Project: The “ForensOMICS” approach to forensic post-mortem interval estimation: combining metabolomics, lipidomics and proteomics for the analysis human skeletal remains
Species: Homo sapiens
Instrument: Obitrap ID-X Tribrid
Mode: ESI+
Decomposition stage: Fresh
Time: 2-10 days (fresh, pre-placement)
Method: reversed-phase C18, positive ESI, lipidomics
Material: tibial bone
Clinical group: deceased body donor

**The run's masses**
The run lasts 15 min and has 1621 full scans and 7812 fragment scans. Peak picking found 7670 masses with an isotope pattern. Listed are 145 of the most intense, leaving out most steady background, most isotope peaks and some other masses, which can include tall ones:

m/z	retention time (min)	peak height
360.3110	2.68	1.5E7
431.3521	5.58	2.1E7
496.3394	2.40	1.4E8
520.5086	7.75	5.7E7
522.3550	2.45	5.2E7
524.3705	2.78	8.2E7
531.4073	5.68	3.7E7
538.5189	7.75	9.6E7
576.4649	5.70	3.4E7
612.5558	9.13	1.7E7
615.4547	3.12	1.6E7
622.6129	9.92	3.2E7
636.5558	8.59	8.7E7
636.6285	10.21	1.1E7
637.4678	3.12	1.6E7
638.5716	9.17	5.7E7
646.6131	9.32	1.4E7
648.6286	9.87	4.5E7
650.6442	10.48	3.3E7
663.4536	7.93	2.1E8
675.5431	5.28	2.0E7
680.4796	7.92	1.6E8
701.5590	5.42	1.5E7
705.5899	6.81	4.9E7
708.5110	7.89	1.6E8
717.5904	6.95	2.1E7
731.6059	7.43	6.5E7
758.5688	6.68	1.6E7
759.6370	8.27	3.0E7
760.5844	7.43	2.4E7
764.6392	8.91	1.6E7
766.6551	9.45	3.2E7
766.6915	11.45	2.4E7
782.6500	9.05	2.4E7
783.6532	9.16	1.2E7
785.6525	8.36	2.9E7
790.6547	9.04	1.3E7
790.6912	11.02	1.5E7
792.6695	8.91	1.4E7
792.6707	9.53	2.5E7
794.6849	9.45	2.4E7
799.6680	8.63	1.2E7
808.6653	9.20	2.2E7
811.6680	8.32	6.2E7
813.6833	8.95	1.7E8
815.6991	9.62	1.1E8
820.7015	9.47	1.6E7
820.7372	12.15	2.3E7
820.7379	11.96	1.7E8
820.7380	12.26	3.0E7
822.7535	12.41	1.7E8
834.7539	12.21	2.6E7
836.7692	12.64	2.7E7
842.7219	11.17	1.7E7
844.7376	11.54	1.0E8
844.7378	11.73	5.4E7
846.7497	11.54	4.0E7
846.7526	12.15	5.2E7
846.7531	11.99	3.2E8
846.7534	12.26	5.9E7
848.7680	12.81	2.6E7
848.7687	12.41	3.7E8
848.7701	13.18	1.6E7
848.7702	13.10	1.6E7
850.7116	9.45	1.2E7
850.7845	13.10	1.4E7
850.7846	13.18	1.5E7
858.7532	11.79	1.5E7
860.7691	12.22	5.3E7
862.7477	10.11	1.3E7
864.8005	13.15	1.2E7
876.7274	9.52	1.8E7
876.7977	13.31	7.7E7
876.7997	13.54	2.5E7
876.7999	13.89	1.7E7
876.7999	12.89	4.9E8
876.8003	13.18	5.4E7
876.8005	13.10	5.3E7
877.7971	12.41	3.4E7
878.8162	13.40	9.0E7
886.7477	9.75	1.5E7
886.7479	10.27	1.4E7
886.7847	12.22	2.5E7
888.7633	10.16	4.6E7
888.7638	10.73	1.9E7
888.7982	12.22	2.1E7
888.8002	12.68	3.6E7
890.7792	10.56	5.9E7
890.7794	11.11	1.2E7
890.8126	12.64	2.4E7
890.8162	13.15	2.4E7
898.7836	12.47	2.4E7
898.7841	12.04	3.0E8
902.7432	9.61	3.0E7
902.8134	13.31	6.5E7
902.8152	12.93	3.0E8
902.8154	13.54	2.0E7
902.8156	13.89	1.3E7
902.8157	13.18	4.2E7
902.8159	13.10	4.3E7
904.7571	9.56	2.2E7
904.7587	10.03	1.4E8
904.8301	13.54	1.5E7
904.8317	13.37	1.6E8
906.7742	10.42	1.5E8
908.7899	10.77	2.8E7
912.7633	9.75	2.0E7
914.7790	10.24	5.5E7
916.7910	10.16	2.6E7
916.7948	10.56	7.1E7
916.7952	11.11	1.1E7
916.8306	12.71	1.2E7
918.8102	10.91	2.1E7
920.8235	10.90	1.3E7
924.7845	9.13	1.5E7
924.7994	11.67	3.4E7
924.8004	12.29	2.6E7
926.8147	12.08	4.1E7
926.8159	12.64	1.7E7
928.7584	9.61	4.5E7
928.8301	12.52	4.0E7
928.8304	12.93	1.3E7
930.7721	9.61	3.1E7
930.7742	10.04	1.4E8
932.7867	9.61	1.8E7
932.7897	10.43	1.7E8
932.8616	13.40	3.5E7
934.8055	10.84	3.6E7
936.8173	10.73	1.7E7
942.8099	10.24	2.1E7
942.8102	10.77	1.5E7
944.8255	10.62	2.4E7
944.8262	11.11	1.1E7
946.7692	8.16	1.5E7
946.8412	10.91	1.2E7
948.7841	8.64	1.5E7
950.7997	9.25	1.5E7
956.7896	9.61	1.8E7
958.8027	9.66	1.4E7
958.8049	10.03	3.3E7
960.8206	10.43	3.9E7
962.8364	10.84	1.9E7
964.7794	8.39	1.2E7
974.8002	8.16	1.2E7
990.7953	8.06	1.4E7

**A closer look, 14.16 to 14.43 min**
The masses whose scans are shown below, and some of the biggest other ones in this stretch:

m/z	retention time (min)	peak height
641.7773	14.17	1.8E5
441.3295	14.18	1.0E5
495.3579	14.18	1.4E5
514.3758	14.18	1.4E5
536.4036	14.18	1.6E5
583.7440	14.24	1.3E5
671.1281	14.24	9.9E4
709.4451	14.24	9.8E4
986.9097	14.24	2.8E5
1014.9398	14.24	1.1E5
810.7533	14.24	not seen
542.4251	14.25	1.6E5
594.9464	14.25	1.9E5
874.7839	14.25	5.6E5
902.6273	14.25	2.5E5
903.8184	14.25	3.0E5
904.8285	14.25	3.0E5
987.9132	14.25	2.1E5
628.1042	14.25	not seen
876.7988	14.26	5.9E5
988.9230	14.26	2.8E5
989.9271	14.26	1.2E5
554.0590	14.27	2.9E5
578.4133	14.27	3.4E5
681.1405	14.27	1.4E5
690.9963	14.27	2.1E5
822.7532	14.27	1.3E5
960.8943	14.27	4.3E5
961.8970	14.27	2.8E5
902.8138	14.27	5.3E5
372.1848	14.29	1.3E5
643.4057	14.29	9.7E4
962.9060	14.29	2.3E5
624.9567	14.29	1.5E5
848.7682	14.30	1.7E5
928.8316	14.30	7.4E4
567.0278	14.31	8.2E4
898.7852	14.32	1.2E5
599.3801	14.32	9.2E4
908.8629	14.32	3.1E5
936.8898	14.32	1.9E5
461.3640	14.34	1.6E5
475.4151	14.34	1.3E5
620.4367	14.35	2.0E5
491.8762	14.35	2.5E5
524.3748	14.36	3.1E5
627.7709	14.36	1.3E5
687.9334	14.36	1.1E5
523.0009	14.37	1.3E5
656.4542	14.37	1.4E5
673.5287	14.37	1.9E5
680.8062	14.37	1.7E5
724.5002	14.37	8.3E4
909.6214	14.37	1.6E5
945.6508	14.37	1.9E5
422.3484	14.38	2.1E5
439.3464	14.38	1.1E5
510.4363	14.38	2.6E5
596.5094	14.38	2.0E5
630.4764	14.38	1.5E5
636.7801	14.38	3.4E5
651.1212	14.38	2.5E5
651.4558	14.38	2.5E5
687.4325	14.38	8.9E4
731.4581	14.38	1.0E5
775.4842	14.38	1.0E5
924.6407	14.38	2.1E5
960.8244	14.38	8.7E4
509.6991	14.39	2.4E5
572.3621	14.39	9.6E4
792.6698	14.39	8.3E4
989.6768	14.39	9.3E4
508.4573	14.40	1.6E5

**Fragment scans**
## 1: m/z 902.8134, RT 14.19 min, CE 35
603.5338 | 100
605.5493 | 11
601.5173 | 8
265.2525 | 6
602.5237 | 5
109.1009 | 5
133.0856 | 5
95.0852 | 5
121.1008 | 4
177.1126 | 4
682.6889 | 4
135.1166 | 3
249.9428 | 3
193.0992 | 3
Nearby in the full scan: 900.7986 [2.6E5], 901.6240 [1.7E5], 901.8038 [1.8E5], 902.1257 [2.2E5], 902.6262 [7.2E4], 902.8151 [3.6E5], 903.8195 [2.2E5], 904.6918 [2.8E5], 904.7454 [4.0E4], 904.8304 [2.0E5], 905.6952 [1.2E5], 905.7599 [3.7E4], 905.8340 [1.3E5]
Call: [M+NH4]+ of TG 54:3, C57H104O6 (rule-based lipid annotation).
Peak assignments:
m/z 605.5493 C39H73O4+
m/z 603.5338 C39H71O4+
m/z 601.5173 C39H69O4+
m/z 265.2525 C18H33O+
m/z 121.1008 C9H13+
m/z 109.1009 C8H13+
m/z 95.0852 C7H11+

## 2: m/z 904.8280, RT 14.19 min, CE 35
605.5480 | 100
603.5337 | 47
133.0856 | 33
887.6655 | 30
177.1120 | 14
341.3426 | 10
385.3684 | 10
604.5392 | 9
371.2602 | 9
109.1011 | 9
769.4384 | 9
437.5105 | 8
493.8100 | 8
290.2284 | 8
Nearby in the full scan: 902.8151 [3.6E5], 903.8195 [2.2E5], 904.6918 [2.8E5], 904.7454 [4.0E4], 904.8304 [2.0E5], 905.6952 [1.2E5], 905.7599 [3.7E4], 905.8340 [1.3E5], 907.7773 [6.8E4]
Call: C57H110NO6+; most likely C57H106O6 as [M+NH4]+. No structure assigned. Estimated probability 0.88. Class: Glycerolipids. The spectrum may be mixed.
Peak assignments:
m/z 605.5480 C39H73O4+
m/z 603.5337 C39H71O4+
m/z 385.3684 C27H47N+•
m/z 109.1011 C8H13+

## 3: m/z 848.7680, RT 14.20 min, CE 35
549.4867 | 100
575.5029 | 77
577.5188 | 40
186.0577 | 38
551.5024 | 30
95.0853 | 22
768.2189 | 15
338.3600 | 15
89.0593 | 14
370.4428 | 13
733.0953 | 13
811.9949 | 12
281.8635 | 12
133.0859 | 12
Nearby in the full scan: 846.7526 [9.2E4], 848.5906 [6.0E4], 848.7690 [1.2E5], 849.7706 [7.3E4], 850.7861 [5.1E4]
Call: triacylglycerol; TG 50:2; C53H98O6; [M+NH4]+. Only the total of carbons and double bonds is known.
Peak assignments:
m/z 577.5188 C37H69O4+
m/z 575.5029 C37H67O4+
m/z 551.5024 C35H67O4+
m/z 549.4867 C35H65O4+
m/z 95.0853 C7H11+

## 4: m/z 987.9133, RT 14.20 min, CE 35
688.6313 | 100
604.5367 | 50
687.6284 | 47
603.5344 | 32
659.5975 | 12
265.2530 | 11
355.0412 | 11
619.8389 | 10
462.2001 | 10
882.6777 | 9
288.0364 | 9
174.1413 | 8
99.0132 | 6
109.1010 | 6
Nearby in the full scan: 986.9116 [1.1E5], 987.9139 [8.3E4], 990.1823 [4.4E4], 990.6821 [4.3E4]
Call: Composition C63H120NO6+; not identified further. What was isolated is the M+1 isotope of that ion.

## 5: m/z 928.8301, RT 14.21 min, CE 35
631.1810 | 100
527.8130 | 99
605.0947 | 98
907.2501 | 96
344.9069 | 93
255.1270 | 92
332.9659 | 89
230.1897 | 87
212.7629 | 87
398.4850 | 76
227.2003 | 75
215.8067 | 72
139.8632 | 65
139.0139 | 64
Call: Ion formula probably C59H110NO6+. Much of the strong signal is not assigned to this ion.

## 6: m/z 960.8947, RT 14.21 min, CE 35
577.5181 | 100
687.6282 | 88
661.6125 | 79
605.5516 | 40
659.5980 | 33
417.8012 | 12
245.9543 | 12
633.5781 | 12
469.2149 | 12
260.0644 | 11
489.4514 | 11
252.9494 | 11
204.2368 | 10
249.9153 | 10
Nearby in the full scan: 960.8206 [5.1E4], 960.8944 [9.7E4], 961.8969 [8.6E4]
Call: Lipid: TG 58:2 (C61H114O6, [M+NH4]+). Only the total of carbons and double bonds is known.
Peak assignments:
m/z 687.6282 C45H83O4+
m/z 661.6125 C43H81O4+
m/z 659.5980 C43H79O4+
m/z 633.5781 C41H77O4+
m/z 577.5181 C37H69O4+
m/z 489.4514 C29H61O5+

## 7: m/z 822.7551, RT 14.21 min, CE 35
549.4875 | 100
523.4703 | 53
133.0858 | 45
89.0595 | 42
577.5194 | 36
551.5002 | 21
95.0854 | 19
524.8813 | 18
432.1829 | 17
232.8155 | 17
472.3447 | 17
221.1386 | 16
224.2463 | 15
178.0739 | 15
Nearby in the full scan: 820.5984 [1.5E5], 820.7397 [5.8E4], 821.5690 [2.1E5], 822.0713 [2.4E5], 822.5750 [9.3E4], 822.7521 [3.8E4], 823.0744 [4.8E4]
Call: C51H100NO6+; most likely C51H96O6 as [M+NH4]+. No structure assigned. Estimated probability 0.96. Class: Glycerolipids.
Peak assignments:
m/z 577.5194 C37H69O4+
m/z 551.5002 C35H67O4+
m/z 549.4875 C35H65O4+
m/z 523.4703 C33H63O4+
m/z 95.0854 C7H11+

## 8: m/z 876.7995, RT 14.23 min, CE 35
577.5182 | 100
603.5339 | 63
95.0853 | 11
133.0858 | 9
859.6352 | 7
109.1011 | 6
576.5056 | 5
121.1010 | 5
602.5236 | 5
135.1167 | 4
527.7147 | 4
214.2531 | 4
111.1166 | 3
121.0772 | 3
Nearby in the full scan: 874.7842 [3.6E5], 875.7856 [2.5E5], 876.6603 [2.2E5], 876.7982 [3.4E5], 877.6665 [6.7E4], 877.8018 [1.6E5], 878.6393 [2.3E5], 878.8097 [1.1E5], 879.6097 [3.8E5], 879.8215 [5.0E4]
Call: triacylglycerol; TG 52:2; C55H102O6; [M+NH4]+. Sum composition; the individual chains are not resolved.
Peak assignments:
m/z 603.5339 C39H71O4+
m/z 577.5182 C37H69O4+
m/z 135.1167 C10H15+
m/z 121.1010 C9H13+
m/z 109.1011 C8H13+
m/z 95.0853 C7H11+

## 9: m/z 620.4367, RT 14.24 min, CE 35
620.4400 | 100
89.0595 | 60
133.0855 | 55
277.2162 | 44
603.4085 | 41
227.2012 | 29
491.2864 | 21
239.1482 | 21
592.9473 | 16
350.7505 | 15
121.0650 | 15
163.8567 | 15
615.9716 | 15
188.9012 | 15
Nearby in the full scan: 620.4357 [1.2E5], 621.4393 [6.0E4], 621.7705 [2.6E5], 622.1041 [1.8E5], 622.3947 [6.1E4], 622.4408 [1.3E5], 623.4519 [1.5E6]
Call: Mass differences fit NH3 to 603.4085. Low-mass fragments fit 133.0855 C6H13O3+, 121.0650 C8H9O+, 89.0595 C4H9O2+. Formula: undetermined. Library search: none.

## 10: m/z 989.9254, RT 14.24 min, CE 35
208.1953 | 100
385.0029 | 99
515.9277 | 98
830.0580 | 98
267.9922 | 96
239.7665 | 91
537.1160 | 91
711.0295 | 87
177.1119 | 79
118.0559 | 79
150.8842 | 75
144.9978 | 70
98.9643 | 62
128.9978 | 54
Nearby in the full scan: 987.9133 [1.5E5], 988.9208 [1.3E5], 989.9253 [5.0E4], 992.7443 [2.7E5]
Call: Ion formula probably C63H122NO6+. What was isolated is the M+1 isotope of that ion.

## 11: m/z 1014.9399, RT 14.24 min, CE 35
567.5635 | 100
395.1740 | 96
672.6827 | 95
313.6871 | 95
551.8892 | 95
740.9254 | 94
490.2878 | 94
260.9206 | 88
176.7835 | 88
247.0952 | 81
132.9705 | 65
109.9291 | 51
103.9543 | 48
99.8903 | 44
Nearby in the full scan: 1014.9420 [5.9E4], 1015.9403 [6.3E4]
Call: Ion formula probably C65H124NO6+. A better scan would help confirm this.

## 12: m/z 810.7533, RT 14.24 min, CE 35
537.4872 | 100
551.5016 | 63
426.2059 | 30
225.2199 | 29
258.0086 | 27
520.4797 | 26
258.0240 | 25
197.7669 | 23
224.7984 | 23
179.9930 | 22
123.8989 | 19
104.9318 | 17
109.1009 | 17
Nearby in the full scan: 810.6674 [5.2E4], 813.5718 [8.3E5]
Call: Composition C50H100NO6+; not identified further.

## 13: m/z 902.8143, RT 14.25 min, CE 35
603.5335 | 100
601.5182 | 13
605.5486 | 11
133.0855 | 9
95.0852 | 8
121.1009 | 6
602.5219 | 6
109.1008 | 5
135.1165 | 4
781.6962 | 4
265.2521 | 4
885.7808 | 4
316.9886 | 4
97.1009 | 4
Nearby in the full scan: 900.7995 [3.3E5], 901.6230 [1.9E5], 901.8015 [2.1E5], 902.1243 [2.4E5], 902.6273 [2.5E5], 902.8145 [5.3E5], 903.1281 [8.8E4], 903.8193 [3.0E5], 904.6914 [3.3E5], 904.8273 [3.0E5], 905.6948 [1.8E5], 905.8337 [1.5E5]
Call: Level 3: TG 54:3 | C57H104O6 | [M+NH4]+.
Peak assignments:
m/z 605.5486 C39H73O4+
m/z 603.5335 C39H71O4+
m/z 601.5182 C39H69O4+
m/z 135.1165 C10H15+
m/z 121.1009 C9H13+
m/z 109.1008 C8H13+
m/z 95.0852 C7H11+

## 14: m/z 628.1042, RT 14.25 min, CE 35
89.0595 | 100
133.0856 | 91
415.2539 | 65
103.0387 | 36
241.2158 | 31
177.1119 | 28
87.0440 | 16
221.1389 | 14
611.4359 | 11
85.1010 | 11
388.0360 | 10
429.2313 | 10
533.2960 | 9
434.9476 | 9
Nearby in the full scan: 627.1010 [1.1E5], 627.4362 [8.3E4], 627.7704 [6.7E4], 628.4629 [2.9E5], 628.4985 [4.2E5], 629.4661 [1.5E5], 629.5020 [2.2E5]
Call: Low-mass fragments fit 133.0856 C6H13O3+, 103.0387 C4H7O3+, 89.0595 C4H9O2+, 87.0440 C4H7O2+, 85.1010 C6H13+. Formula: undetermined. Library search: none.

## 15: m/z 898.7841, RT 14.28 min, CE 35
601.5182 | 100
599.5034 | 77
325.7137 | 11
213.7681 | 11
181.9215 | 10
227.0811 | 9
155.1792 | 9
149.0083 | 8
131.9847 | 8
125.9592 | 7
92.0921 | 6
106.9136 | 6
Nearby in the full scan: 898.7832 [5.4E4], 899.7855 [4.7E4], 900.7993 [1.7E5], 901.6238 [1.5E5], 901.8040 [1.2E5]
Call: Ion formula probably C57H104NO6+.
Peak assignments:
m/z 601.5182 C39H69O4+
m/z 599.5034 C39H67O4+
m/z 155.1792 C11H23+
m/z 149.0083 C4H5O6+

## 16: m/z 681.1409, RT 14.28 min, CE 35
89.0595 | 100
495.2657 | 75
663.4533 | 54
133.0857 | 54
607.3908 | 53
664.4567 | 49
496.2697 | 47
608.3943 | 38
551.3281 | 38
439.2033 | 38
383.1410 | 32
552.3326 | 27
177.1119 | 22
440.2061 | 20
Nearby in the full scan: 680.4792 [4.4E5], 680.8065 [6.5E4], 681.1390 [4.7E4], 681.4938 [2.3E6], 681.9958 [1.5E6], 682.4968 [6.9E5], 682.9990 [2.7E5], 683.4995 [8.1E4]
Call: Low-mass fragments fit 133.0857 C6H13O3+, 89.0595 C4H9O2+. Formula: undetermined. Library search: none. The spectrum may be mixed.

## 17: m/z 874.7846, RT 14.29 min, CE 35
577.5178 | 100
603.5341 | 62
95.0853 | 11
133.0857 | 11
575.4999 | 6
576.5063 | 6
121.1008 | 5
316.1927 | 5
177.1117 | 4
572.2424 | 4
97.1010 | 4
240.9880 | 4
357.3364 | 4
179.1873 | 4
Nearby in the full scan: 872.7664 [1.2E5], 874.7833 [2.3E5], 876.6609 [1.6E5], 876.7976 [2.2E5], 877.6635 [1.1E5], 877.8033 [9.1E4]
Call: [M+NH4]+ of TG 52:3, C55H100O6 (rule-based lipid annotation).
Peak assignments:
m/z 603.5341 C39H71O4+
m/z 577.5178 C37H69O4+
m/z 575.4999 C37H67O4+
m/z 121.1008 C9H13+
m/z 95.0853 C7H11+

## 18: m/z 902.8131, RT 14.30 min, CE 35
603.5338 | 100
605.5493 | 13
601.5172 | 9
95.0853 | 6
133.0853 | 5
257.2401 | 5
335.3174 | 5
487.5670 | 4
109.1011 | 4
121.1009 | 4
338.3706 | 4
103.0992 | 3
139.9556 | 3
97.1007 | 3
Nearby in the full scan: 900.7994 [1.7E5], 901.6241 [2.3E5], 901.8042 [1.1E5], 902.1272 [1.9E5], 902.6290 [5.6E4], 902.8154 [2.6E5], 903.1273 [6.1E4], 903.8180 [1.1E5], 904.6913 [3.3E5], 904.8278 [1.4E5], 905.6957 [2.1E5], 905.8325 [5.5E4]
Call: triacylglycerol; TG 54:3; C57H104O6; [M+NH4]+. Sum composition; the individual chains are not resolved.
Peak assignments:
m/z 605.5493 C39H73O4+
m/z 603.5338 C39H71O4+
m/z 601.5172 C39H69O4+
m/z 95.0853 C7H11+

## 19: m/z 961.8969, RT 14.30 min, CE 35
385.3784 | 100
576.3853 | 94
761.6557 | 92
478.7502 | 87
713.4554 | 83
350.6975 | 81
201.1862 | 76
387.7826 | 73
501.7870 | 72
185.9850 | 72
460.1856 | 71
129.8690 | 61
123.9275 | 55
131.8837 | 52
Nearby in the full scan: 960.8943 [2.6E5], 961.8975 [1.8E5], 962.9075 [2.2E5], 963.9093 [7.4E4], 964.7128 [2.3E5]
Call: Ion formula probably C61H118NO6+. What was isolated is the M+1 isotope of that ion.

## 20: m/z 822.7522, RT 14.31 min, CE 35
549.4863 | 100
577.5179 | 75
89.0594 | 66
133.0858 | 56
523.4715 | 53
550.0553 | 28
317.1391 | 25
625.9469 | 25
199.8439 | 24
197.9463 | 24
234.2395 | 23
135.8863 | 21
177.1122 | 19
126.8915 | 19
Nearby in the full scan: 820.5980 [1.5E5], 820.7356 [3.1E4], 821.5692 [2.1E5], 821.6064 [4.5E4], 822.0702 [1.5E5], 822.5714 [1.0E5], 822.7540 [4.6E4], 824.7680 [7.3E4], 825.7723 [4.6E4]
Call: C51H100NO6+; most likely C51H96O6 as [M+NH4]+. No structure assigned. Estimated probability 0.93. Class: Glycerolipids.
Peak assignments:
m/z 577.5179 C37H69O4+
m/z 549.4863 C35H65O4+
m/z 523.4715 C33H63O4+

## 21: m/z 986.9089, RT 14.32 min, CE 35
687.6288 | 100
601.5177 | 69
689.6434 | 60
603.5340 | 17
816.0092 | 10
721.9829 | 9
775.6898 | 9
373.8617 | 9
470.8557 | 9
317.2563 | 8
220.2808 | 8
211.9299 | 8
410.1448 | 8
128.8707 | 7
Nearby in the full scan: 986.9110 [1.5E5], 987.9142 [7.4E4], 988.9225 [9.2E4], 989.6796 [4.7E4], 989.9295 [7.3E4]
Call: triacylglycerol; TG 60:3; C63H116O6; [M+NH4]+. Only the total of carbons and double bonds is known.
Peak assignments:
m/z 689.6434 C45H85O4+
m/z 687.6288 C45H83O4+
m/z 603.5340 C39H71O4+
m/z 601.5177 C39H69O4+

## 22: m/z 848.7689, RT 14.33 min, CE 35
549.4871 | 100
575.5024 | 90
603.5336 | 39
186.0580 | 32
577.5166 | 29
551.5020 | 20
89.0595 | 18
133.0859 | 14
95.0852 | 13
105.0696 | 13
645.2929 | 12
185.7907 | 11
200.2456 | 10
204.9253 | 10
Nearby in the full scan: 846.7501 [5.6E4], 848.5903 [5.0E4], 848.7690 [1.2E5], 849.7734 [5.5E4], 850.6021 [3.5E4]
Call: Lipid: TG 50:2 (C53H98O6, [M+NH4]+).
Peak assignments:
m/z 603.5336 C39H71O4+
m/z 577.5166 C37H69O4+
m/z 575.5024 C37H67O4+
m/z 551.5020 C35H67O4+
m/z 549.4871 C35H65O4+
m/z 105.0696 C8H9+
m/z 95.0852 C7H11+

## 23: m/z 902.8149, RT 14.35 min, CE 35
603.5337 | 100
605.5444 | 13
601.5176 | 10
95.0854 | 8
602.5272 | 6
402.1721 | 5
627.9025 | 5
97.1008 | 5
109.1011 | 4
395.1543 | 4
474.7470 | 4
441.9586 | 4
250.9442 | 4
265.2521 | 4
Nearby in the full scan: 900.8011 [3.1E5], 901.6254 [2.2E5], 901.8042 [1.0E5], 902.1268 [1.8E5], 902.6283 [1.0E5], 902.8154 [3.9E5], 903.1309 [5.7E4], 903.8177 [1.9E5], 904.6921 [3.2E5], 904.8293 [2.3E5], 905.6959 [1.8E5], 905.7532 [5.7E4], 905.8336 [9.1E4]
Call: Level 3: TG 54:3 | C57H104O6 | [M+NH4]+.
Peak assignments:
m/z 603.5337 C39H71O4+
m/z 601.5176 C39H69O4+
m/z 265.2521 C18H33O+
m/z 109.1011 C8H13+
m/z 97.1008 C7H13+
m/z 95.0854 C7H11+

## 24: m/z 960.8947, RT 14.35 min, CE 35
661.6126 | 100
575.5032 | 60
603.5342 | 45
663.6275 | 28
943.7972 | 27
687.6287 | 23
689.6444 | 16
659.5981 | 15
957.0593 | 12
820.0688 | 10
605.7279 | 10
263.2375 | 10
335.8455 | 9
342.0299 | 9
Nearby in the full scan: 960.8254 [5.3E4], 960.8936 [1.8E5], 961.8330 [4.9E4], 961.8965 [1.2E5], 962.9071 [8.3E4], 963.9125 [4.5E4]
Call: triacylglycerol; TG 58:2; C61H114O6; [M+NH4]+.
Peak assignments:
m/z 689.6444 C45H85O4+
m/z 687.6287 C45H83O4+
m/z 663.6275 C43H83O4+
m/z 661.6126 C43H81O4+
m/z 659.5981 C43H79O4+
m/z 603.5342 C39H71O4+
m/z 575.5032 C37H67O4+

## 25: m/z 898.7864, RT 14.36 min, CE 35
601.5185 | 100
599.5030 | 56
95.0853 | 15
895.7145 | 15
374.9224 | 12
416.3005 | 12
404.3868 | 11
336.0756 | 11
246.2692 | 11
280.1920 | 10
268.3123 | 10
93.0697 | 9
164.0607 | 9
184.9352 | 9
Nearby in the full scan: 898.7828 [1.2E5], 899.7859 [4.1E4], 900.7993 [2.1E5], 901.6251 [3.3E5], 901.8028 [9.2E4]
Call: Ion formula probably C57H104NO6+.
Peak assignments:
m/z 601.5185 C39H69O4+
m/z 599.5030 C39H67O4+
m/z 416.3005 C22H42NO6+
m/z 404.3868 C27H50NO+
m/z 95.0853 C7H11+
m/z 93.0697 C7H9+

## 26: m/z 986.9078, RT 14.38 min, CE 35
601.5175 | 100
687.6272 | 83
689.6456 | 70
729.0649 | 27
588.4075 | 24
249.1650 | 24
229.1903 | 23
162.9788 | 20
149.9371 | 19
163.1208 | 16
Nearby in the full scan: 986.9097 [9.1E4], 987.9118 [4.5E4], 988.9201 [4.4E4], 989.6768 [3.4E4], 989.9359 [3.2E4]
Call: Level 3: TG 60:3 | C63H116O6 | [M+NH4]+. Only the total of carbons and double bonds is known.
Peak assignments:
m/z 687.6272 C45H83O4+
m/z 601.5175 C39H69O4+

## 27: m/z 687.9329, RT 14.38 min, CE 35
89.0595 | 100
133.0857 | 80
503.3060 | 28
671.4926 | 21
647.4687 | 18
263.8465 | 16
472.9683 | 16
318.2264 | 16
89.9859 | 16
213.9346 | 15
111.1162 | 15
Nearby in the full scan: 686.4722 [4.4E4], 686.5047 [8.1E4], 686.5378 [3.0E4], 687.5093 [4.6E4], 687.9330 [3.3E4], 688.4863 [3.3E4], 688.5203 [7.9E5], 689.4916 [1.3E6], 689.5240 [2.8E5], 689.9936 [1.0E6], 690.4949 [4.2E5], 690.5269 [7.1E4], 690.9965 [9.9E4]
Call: Low-mass fragments fit 133.0857 C6H13O3+, 111.1162 C8H15+, 89.0595 C4H9O2+. Formula: undetermined. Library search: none. The spectrum may be mixed.

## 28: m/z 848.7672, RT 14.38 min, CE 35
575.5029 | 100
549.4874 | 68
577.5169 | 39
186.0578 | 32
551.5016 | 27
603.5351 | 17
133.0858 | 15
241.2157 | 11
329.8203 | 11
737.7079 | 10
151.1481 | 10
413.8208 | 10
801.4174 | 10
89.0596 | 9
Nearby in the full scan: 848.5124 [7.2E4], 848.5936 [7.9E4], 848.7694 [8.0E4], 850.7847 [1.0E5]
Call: Ion formula probably C53H102NO6+.
Peak assignments:
m/z 603.5351 C39H71O4+
m/z 577.5169 C37H69O4+
m/z 575.5029 C37H67O4+
m/z 551.5016 C35H67O4+
m/z 549.4874 C35H65O4+
m/z 241.2157 C15H29O2+
m/z 151.1481 C11H19+

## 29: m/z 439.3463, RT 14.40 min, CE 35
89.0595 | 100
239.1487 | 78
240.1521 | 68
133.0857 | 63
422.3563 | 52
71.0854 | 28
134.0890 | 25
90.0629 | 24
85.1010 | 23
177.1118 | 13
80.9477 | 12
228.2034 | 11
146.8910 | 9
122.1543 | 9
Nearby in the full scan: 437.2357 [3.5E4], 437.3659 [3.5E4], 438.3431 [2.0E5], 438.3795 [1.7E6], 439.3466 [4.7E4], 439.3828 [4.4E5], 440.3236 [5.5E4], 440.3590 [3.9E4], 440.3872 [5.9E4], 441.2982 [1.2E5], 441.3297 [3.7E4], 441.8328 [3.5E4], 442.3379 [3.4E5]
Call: Low-mass fragments fit 133.0857 C6H13O3+, 89.0595 C4H9O2+, 85.1010 C6H13+, 71.0854 C5H11+. Formula: undetermined. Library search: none. The spectrum may be mixed.

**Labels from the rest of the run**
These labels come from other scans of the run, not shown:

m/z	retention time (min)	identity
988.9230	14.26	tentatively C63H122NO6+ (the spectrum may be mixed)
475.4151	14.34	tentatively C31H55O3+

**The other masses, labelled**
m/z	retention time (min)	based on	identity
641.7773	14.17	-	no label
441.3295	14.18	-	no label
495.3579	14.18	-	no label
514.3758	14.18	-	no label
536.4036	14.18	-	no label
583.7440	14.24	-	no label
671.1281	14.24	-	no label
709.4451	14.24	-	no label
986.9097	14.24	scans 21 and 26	TG 60:3, C63H116O6 [M+NH4]+
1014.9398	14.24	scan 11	tentatively C65H124NO6+
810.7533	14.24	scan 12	probably C50H100NO6+ (not in the survey scan, so doubtful)
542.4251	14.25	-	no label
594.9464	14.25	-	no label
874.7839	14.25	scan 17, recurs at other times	TG 52:3, C55H100O6 [M+NH4]+ (perhaps background, or a peak's tail)
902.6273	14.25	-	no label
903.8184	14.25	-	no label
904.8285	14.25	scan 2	probably C57H106O6 [M+NH4]+ (the spectrum may be mixed)
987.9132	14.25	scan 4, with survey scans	probably an isotope peak of 986.9097
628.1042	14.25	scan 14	no label
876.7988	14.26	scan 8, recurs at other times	TG 52:2, C55H102O6 [M+NH4]+ (perhaps background, or a peak's tail)
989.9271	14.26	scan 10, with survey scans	probably an isotope peak of 988.9230
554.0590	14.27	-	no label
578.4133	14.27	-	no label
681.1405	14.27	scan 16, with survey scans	probably an isotope peak of 680.8062
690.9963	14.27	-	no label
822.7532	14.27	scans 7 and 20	probably C51H96O6 [M+NH4]+
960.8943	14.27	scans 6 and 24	TG 58:2, C61H114O6 [M+NH4]+
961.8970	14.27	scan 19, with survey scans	probably an isotope peak of 960.8943
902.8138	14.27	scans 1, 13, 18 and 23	TG 54:3, C57H104O6 [M+NH4]+
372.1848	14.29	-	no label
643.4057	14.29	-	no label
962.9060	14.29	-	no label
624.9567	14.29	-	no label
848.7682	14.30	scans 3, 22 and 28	TG 50:2, C53H98O6 [M+NH4]+
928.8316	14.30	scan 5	tentatively C59H110NO6+ (the spectrum may be mixed)
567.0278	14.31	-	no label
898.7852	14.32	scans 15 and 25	tentatively C57H104NO6+
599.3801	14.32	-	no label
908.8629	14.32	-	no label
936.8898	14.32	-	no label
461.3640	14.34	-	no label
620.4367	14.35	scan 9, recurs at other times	no label (perhaps background, or a peak's tail)
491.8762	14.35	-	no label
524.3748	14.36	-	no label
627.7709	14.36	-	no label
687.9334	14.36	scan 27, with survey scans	probably an isotope peak of 687.4325
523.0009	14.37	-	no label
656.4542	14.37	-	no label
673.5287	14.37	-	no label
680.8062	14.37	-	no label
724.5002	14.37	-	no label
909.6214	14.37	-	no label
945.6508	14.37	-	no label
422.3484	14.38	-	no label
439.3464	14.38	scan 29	no label
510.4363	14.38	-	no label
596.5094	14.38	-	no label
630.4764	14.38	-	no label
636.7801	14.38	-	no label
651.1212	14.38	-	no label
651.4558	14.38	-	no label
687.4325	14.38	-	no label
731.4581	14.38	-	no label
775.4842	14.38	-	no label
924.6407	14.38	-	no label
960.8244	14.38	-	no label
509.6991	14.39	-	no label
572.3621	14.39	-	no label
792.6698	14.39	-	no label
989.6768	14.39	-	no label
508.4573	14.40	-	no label